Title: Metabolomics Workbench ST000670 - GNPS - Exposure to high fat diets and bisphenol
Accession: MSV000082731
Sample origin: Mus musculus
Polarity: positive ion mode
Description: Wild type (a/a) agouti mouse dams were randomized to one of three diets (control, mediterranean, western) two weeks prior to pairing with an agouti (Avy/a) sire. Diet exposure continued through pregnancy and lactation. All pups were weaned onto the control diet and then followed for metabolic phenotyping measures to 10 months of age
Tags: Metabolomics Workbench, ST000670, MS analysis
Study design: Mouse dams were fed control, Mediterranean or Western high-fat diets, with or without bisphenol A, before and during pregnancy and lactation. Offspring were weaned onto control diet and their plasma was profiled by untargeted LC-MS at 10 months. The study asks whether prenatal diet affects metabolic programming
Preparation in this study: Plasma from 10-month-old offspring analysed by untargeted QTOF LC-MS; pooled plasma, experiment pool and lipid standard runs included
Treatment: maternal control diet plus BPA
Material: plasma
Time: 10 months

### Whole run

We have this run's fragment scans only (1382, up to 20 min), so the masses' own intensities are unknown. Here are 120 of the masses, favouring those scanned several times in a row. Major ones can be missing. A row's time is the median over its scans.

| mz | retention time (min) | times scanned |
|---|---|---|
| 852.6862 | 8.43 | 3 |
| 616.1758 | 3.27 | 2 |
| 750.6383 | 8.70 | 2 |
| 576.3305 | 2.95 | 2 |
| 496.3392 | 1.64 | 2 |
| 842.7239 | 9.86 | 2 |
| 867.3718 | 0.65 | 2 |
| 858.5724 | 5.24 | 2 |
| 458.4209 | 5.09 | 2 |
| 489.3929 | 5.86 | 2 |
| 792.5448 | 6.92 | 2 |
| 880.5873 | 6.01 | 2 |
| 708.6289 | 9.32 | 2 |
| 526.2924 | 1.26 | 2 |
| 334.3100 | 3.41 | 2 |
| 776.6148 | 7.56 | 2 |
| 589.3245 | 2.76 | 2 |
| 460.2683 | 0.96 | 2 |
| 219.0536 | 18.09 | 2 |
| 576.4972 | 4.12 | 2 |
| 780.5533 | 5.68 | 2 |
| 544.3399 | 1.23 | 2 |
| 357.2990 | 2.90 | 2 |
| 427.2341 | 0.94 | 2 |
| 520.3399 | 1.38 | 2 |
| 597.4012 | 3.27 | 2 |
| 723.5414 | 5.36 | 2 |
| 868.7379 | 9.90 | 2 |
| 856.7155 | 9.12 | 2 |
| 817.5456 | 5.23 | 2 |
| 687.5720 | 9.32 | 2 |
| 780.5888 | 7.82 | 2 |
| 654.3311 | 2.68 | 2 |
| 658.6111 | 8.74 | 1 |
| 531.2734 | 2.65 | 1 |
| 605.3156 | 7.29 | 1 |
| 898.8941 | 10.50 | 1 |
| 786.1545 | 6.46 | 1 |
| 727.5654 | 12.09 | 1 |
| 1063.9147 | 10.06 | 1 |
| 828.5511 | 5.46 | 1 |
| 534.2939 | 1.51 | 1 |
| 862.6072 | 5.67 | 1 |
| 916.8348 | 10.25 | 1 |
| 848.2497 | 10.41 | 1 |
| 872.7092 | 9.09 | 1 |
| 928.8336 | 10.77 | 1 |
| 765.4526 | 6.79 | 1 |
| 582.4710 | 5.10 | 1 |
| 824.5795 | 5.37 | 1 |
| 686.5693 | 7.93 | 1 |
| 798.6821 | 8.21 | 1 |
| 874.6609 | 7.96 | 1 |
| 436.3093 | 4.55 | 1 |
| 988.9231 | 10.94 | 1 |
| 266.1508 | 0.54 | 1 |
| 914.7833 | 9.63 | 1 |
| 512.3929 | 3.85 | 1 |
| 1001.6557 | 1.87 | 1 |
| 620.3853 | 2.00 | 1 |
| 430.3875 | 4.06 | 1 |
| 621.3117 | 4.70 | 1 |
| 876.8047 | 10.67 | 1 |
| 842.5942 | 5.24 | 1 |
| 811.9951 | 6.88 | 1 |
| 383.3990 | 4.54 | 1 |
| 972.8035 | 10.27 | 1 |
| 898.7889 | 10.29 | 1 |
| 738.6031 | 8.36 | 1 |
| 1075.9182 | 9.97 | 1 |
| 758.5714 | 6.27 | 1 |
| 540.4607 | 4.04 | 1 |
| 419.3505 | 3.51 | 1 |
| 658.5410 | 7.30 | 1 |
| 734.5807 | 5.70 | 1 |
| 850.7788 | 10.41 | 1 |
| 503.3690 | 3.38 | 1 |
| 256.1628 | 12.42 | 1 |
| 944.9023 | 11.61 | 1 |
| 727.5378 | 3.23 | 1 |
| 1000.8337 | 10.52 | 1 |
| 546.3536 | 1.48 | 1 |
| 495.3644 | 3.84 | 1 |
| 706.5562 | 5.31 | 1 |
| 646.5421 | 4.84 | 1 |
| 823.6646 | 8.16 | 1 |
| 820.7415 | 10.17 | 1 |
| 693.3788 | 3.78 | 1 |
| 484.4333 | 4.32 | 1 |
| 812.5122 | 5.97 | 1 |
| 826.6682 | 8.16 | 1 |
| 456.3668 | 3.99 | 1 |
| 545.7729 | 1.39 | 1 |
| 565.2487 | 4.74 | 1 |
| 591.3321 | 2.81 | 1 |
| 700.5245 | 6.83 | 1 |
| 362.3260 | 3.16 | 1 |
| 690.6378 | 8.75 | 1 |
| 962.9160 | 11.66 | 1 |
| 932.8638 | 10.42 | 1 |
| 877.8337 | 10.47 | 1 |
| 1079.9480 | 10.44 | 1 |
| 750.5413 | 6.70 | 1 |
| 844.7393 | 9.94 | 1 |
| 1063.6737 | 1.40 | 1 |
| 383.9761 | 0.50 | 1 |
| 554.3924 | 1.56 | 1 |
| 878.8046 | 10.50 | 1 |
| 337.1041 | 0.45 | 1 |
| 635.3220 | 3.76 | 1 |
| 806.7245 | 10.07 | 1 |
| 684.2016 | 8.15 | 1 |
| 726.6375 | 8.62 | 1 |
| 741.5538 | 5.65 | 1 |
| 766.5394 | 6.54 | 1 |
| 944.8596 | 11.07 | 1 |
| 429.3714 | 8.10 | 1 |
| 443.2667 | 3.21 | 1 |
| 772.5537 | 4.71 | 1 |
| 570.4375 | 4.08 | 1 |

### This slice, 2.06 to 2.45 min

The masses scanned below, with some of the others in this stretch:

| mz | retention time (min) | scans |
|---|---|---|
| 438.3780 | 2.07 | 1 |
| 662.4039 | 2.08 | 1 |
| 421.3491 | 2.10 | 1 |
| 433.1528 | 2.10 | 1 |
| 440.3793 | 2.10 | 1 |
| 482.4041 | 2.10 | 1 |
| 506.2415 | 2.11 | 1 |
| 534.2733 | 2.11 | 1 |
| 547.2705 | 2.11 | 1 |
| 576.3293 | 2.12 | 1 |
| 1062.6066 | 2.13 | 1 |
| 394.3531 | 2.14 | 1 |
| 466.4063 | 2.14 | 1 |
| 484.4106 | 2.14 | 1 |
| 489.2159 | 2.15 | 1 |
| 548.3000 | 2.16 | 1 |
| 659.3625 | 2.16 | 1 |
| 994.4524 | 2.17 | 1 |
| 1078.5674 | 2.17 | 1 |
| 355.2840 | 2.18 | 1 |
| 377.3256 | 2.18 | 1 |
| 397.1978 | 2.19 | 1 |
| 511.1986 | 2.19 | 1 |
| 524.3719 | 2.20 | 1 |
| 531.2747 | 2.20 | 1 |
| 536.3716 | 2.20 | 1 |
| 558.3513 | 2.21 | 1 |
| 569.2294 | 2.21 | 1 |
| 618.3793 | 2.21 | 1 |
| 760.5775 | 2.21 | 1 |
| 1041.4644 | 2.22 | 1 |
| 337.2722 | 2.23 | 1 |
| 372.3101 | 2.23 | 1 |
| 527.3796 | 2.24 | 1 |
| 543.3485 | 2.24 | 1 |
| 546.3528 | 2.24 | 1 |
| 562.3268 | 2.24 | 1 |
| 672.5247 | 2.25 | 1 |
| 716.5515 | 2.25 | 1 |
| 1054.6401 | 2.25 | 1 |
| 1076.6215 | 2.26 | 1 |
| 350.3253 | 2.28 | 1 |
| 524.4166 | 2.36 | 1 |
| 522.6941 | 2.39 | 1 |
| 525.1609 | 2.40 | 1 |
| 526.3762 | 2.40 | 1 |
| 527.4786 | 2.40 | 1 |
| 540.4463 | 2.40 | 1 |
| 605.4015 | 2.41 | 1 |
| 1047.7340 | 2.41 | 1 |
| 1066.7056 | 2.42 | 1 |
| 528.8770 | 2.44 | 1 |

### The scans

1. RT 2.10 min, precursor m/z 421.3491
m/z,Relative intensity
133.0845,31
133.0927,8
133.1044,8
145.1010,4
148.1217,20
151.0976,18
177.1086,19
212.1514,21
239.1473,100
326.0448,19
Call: Best ion formula, uncertain: C23H49O6+. This scan alone may not settle the call. Estimated probability 0.56.
Possible structures for C23H48O6 [M+H]+ (probability): 2-[2-[2-[2-(2-tridecoxyethoxy)ethoxy]ethoxy]ethoxy]ethanol, CCCCCCCCCCCCCOCCOCCOCCOCCOCCO, p=27% | CC(C)CCCCCCCCCCOCCOCCOCCOCCOCCO, p=3% | not listed, p=70%
Annotated peaks: 145.1010: C11H13+ | 151.0976: C6H15O4+ | 239.1473: C10H23O6+

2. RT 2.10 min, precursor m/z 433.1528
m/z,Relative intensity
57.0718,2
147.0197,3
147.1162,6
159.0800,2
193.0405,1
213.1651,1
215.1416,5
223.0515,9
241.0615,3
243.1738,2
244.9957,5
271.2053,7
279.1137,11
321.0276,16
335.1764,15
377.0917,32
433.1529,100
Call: Ranked ion formulas (unconfirmed): C21H26N2O6P+ 0.17. Losses from the precursor: C4H8 to 377.0917, H3PO4 to 335.1764.

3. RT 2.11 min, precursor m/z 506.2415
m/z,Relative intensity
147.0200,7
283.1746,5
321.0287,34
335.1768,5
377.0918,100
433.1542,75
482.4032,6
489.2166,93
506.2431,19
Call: Ion C23H42NO7P2+, likely [M+NH4]+ of C23H38O7P2; structure open. Estimated probability 0.81.
Possible structures for C23H38O7P2 [M+NH4]+ (probability): CC(C)(C)c1cc(C(C)(C)C)c(OP2OCC3(CO2)COP(=O)(O)OC3)c(C(C)(C)C)c1 (in silico), p=18% | not listed, p=82%
Annotated peaks: 147.0200: C5H8O3P+ | 321.0287: C11H15O7P2+ | 377.0918: C15H23O7P2+ | 433.1542: C19H31O7P2+ | 489.2166: C23H39O7P2+ | 506.2431: C23H42NO7P2+ precursor

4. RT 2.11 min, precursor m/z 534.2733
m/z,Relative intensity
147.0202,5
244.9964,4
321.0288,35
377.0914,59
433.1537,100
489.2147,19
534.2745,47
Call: Ranked ion formulas (unconfirmed): C29H41KN3O4+ 0.66. The first would be C29H41N3O4 as [M+K]+. Under C29H41KN3O4+: assigned ions: 489.2147 C27H34KN2O4+, 433.1537 C23H26KN2O4+, 377.0914 C19H18KN2O4+, 321.0288 C15H10KN2O4+, 244.9964 C9H6KN2O4+, 147.0202 C7H8KO+. Losses from the precursor: C2H7N to 489.2147.

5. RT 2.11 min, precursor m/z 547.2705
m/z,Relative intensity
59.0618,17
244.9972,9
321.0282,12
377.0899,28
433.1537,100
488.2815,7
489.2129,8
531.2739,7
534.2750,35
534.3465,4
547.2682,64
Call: Best ion formula, uncertain: C25H45N2O7P2+. This ion alone may not settle the call. Estimated probability 0.78.
Annotated peaks: 59.0618: C2H7N2+ | 321.0282: C11H15O7P2+ | 377.0899: C15H23O7P2+ | 433.1537: C19H31O7P2+ | 489.2129: C23H39O7P2+ | 547.2682: C25H45N2O7P2+ precursor

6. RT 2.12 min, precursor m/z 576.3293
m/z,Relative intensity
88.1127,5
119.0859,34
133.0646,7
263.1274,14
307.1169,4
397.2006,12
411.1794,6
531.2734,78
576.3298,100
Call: Ranked ion formulas (unconfirmed): C28H51NO9P+ 0.17. Losses from the precursor: C2H7N to 531.2734. Low-mass fragments fit 119.0859 C9H11+, 88.1127 C5H14N+.

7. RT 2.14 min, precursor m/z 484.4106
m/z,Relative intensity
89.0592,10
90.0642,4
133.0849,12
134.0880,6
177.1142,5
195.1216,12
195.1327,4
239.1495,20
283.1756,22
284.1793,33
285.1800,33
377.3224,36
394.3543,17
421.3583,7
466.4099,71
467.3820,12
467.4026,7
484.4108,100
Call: Best ion formula, uncertain: C25H56NO7+. The selected precursor is its M+2 isotope peak.

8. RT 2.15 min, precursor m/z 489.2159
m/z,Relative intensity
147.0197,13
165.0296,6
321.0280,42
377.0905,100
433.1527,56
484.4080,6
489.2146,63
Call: Comes out with scan 3, and together they fit one molecule, C23H38O7P2, as [M+NH4]+ there and [M+H]+ here. That would make the ion C23H39O7P2+.
Annotated peaks: 147.0197: C5H8O3P+ | 165.0296: C5H10O4P+ | 321.0280: C11H15O7P2+ | 377.0905: C15H23O7P2+ | 433.1527: C19H31O7P2+ | 489.2146: C23H39O7P2+ precursor

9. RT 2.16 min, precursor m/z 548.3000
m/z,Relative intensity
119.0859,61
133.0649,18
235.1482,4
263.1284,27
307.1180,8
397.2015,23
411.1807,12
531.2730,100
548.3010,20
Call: Ion C33H42NO6+, likely [M+NH4]+ of C33H38O6; structure open. Estimated probability 0.90.
Annotated peaks: 119.0859: C9H11+ | 133.0649: C9H9O+ | 235.1482: C18H19+ | 263.1284: C15H19O4+ | 307.1180: C16H19O6+ | 397.2015: C24H29O5+ | 411.1807: C24H27O6+ | 531.2730: C33H39O6+ | 548.3010: C33H42NO6+ precursor

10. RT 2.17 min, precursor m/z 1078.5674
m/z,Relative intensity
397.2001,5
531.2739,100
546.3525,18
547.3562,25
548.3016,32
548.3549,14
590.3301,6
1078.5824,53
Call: Comes out with scan 9, and the two masses fit one molecule, C33H38O6, as [M+NH4]+ there and [2M+NH4]+ here. So this ion is probably C66H80NO12+.

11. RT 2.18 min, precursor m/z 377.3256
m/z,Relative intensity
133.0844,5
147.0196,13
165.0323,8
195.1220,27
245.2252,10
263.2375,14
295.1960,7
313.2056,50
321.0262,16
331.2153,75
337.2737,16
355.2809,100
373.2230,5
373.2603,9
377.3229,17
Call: Best ion formula, uncertain: C21H45O5+. This scan alone may not settle the call.

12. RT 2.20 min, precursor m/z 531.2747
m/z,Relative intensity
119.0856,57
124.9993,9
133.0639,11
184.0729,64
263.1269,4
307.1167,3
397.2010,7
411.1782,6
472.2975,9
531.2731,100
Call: Appears at about the same time as scan 9, and together they fit one molecule, C33H38O6, as [M+NH4]+ there and [M+H]+ here. Going by this scan only: Ranked ion formulas (unconfirmed): C26H44O9P+ 0.12. Low-mass fragments fit 119.0856 C9H11+.

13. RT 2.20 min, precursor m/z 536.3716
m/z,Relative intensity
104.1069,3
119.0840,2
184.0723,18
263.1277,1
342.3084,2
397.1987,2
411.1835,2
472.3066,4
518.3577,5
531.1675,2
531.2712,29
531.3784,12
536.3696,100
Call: [M+H]+ of LPC 19:1, C27H54NO7P (rule-based lipid annotation). Double-bond position and branching are not determined.
Annotated peaks: 104.1069: C5H14NO+ | 119.0840: C9H11+ | 184.0723: C5H15NO4P+ | 263.1277: C15H19O4+ | 518.3577: C27H53NO6P+ | 536.3696: C27H55NO7P+ precursor

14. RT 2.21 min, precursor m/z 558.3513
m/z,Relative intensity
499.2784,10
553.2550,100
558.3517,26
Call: Comes out with scan 13, and the two masses fit one molecule, C27H54NO7P, as [M+H]+ there and [M+Na]+ here. So this ion is probably C27H54NNaO7P+.

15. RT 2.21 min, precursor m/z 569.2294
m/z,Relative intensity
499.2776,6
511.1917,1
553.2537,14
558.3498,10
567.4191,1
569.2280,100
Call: Comes out with scan 9, and together they fit one molecule, C33H38O6, as [M+NH4]+ there and [M+K]+ here. The ion is then C33H38KO6+.

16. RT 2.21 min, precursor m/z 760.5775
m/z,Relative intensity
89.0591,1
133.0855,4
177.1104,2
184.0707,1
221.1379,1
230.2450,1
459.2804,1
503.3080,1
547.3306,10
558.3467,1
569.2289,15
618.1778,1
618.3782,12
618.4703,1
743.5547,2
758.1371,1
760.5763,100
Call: Best ion formula, uncertain: C38H82NO13+.

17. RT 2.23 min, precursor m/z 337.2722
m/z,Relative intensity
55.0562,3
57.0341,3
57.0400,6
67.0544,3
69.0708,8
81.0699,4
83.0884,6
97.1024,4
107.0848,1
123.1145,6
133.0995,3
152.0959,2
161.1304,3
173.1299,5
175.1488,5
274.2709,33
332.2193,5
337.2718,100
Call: Best ion formula, uncertain: C21H37O3+. This scan alone may not settle the call.

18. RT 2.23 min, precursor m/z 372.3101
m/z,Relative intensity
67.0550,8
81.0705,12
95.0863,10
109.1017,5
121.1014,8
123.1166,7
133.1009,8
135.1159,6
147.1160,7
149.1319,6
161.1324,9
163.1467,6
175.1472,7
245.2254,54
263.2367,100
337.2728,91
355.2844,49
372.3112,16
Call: Tentative: MG 18:2 (C21H38O4, [M+NH4]+). The chain is known only by its carbons and double bonds.
Annotated peaks: 81.0705: C6H9+ | 95.0863: C7H11+ | 109.1017: C8H13+ | 121.1014: C9H13+ | 123.1166: C9H15+ | 133.1009: C10H13+ | 135.1159: C10H15+ | 147.1160: C11H15+ | 149.1319: C11H17+ | 161.1324: C12H17+ | 163.1467: C12H19+ | 175.1472: C13H19+ | 245.2254: C18H29+ | 263.2367: C18H31O+ | 337.2728: C21H37O3+ | 372.3112: C21H42NO4+ precursor

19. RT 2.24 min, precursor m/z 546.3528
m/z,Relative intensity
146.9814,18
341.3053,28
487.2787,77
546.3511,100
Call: Likely the lipid LPC 18:0 (C26H54NO7P, [M+Na]+). Estimated probability 0.74.
Annotated peaks: 146.9814: C2H5NaO4P+ | 341.3053: C21H41O3+ | 487.2787: C23H45NaO7P+ | 546.3511: C26H54NNaO7P+ precursor

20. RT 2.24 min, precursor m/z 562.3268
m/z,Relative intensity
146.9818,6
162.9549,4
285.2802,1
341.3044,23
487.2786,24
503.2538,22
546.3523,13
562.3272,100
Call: Appears at about the same time as scan 19, and together they fit one molecule, C26H54NO7P, as [M+Na]+ there and [M+K]+ here. A weak lead: LPC 18:0 or its isomer PC O-18:0, C26H54NO7P, [M+K]+. This ion alone may not settle the call. Estimated probability 0.61.
Annotated peaks: 162.9549: C2H5KO4P+ | 285.2802: C18H37O2+ | 341.3044: C21H41O3+ | 503.2538: C23H45KO7P+ | 562.3272: C26H54KNO7P+ precursor

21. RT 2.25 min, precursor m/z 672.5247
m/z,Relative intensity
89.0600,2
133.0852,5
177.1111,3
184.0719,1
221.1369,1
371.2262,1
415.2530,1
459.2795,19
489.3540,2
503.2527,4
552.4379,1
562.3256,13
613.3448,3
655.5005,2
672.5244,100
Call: Ion C34H74NO11+, likely [M+NH4]+ of C34H70O11; structure open. Estimated probability 0.81.
Possible structures for C34H70O11 [M+NH4]+ (probability): CCCCCCCCCCCCCCOCCOCCOCCOCCOCCOCCOCCOCCOCCOCCO, p=35% | CCCCCCCCCCCCC(C)OCCOCCOCCOCCOCCOCCOCCOCCOCCOCCO (in silico), p=5% | not listed, p=60%
Annotated peaks: 89.0600: C4H9O2+ | 133.0852: C6H13O3+ | 177.1111: C8H17O4+ | 221.1369: C10H21O5+ | 371.2262: C16H35O9+ | 415.2530: C18H39O10+ | 459.2795: C20H43O11+ | 655.5005: C34H71O11+ | 672.5244: C34H74NO11+ precursor

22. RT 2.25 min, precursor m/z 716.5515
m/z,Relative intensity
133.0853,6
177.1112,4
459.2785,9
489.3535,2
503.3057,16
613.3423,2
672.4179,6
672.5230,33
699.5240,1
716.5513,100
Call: Best ion formula, uncertain: C36H78NO12+.

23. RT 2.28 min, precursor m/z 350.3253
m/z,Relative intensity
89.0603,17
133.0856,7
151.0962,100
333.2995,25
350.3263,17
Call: Tentatively 2-[2-(2-tridecoxyethoxy)ethoxy]ethanol, CCCCCCCCCCCCCOCCOCCOCCO or a related isomer (C19H40O4, [M+NH4]+). Estimated probability 0.51. Likely class: Organooxygen compounds.
Annotated peaks: 151.0962: C6H15O4+ | 333.2995: C19H41O4+ | 350.3263: C19H44NO4+ precursor

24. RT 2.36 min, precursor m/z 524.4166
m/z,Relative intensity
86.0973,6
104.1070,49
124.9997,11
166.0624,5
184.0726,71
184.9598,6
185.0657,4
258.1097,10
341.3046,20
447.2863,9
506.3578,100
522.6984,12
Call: Low-mass fragments fit 104.1070 C5H14NO+, 86.0973 C5H12N+. Possible markers: 104.1070 (choline).

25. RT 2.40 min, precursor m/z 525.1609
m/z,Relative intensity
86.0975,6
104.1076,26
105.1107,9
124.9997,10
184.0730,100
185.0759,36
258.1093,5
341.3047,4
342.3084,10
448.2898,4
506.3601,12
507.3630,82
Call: Low-mass fragments fit 104.1076 C5H14NO+, 86.0975 C5H12N+. Possible markers: 104.1076 (choline).

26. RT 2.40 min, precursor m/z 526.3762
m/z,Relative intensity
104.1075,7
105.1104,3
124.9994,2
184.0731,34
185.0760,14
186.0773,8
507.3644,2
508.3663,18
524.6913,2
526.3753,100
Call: Losses from the precursor: H2O to 508.3663. Low-mass fragments fit 104.1075 C5H14NO+. Possible markers: 104.1075 (choline).

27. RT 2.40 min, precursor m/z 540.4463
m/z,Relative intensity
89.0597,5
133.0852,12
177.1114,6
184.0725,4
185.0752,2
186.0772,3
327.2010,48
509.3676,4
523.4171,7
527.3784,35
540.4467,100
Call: Ion C28H62NO8+, likely [M+NH4]+ of C28H58O8; structure open. Estimated probability 0.92.
Possible structures for C28H58O8 [M+NH4]+ (probability): CCCCCCCCCCCCCCOCCOCCOCCOCCOCCOCCOCCO, p=21% | CCCCCCCCCCCCC(C)OCCOCCOCCOCCOCCOCCOCCO (in silico), p=5% | not listed, p=74%
Annotated peaks: 186.0772: C8H12NO4+ | 327.2010: C14H31O8+ | 523.4171: C28H59O8+ | 540.4467: C28H62NO8+ precursor

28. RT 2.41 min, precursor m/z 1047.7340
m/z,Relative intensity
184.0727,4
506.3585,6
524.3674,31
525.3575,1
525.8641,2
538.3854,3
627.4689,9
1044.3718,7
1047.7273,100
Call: The ion is C52H109N2O14P2+.

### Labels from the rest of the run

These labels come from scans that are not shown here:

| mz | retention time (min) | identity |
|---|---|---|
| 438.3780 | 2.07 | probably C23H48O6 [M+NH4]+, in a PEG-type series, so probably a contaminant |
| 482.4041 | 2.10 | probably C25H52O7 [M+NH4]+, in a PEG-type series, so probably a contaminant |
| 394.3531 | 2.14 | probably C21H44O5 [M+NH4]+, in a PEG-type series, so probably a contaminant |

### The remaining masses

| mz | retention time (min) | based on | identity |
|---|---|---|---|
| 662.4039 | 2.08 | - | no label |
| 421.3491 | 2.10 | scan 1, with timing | probably [M+H]+ of the molecule that gives 438.3780 (C23H48O6), in a PEG-type series, so probably a contaminant |
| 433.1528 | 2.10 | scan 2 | no label |
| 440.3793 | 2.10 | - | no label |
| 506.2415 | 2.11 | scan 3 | probably C23H38O7P2 [M+NH4]+ |
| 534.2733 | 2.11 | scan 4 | no label |
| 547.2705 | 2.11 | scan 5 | tentatively C25H45N2O7P2+ |
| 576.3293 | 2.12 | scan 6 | no label |
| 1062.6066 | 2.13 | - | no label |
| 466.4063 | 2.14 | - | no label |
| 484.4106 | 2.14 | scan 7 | perhaps an isotope peak of C25H56NO7+ |
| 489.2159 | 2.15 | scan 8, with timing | probably [M+H]+ of the molecule that gives 506.2415 (C23H38O7P2) |
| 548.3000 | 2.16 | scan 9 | probably C33H38O6 [M+NH4]+ |
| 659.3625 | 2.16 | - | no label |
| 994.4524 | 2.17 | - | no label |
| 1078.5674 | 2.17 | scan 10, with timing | probably [2M+NH4]+ of the molecule that gives 548.3000 (C33H38O6) |
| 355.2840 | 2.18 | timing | probably [M+H]+ of the molecule that gives 372.3101 (tentatively MG 18:2 or an isomer) |
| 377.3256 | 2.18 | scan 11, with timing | probably [M+H]+ of the molecule that gives 394.3531 (C21H44O5), in a PEG-type series, so probably a contaminant |
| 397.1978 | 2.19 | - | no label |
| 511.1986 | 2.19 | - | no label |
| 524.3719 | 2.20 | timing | probably [M+H]+ of the molecule that gives 546.3528 (likely LPC 18:0) |
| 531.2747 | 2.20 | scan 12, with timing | probably [M+H]+ of the molecule that gives 548.3000 (C33H38O6) |
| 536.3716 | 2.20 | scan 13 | LPC 19:1, C27H54NO7P [M+H]+ |
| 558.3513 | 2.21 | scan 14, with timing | probably [M+Na]+ of the molecule that gives 536.3716 (LPC 19:1) |
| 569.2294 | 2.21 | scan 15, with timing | probably [M+K]+ of the molecule that gives 548.3000 (C33H38O6) |
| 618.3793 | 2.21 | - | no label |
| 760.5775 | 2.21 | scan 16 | tentatively C38H82NO13+ |
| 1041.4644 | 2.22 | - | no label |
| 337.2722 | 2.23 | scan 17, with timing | probably [M+H-H2O]+ of the molecule that gives 372.3101 (tentatively MG 18:2 or an isomer) |
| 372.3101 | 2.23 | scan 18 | tentatively MG 18:2 or an isomer, C21H38O4 [M+NH4]+ |
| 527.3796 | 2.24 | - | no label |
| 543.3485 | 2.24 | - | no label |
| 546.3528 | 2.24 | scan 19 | likely LPC 18:0, C26H54NO7P [M+Na]+ |
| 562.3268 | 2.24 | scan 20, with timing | probably [M+K]+ of the molecule that gives 546.3528 (likely LPC 18:0) |
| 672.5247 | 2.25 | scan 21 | probably C34H70O11 [M+NH4]+ |
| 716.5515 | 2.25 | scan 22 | tentatively C36H78NO12+ |
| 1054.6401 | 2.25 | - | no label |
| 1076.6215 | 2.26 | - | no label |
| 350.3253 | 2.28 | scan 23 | tentatively 2-[2-(2-tridecoxyethoxy)ethoxy]ethanol or an isomer, C19H40O4 [M+NH4]+, usually a lab contaminant |
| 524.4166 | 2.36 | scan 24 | no label |
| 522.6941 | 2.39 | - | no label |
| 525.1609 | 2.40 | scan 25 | no label |
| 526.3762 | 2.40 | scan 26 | no label |
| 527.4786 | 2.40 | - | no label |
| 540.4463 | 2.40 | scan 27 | probably C28H58O8 [M+NH4]+, in a PEG-type series, so probably a contaminant |
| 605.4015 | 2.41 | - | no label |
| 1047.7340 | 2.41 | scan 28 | probably C52H109N2O14P2+ |
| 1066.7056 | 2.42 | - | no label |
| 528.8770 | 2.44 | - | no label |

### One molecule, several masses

- At 2.07 min, 2 masses probably come from one molecule, C23H48O6, in a PEG-type series, so probably a contaminant: 438.3780 [M+NH4]+ and 421.3491 [M+H]+.
- At 2.11 min, 2 masses probably come from one molecule, C23H38O7P2: 506.2415 [M+NH4]+ and 489.2159 [M+H]+.
- At 2.14 min, 2 masses probably come from one molecule, C21H44O5, in a PEG-type series, so probably a contaminant: 394.3531 [M+NH4]+ and 377.3256 [M+H]+.
- At 2.16 min, 4 masses probably come from one molecule, C33H38O6: 548.3000 [M+NH4]+, 531.2747 [M+H]+, 569.2294 [M+K]+ and 1078.5674 [2M+NH4]+.
- At 2.20 min, 2 masses probably come from one molecule, LPC 19:1 (C27H54NO7P): 536.3716 [M+H]+ and 558.3513 [M+Na]+.
- At 2.23 min, 3 masses probably come from one molecule, tentatively MG 18:2 or an isomer (C21H38O4): 372.3101 [M+NH4]+, 355.2840 [M+H]+ and 337.2722 [M+H-H2O]+.
- At 2.24 min, 3 masses probably come from one molecule, likely LPC 18:0 (C26H54NO7P): 546.3528 [M+Na]+, 524.3719 [M+H]+ and 562.3268 [M+K]+.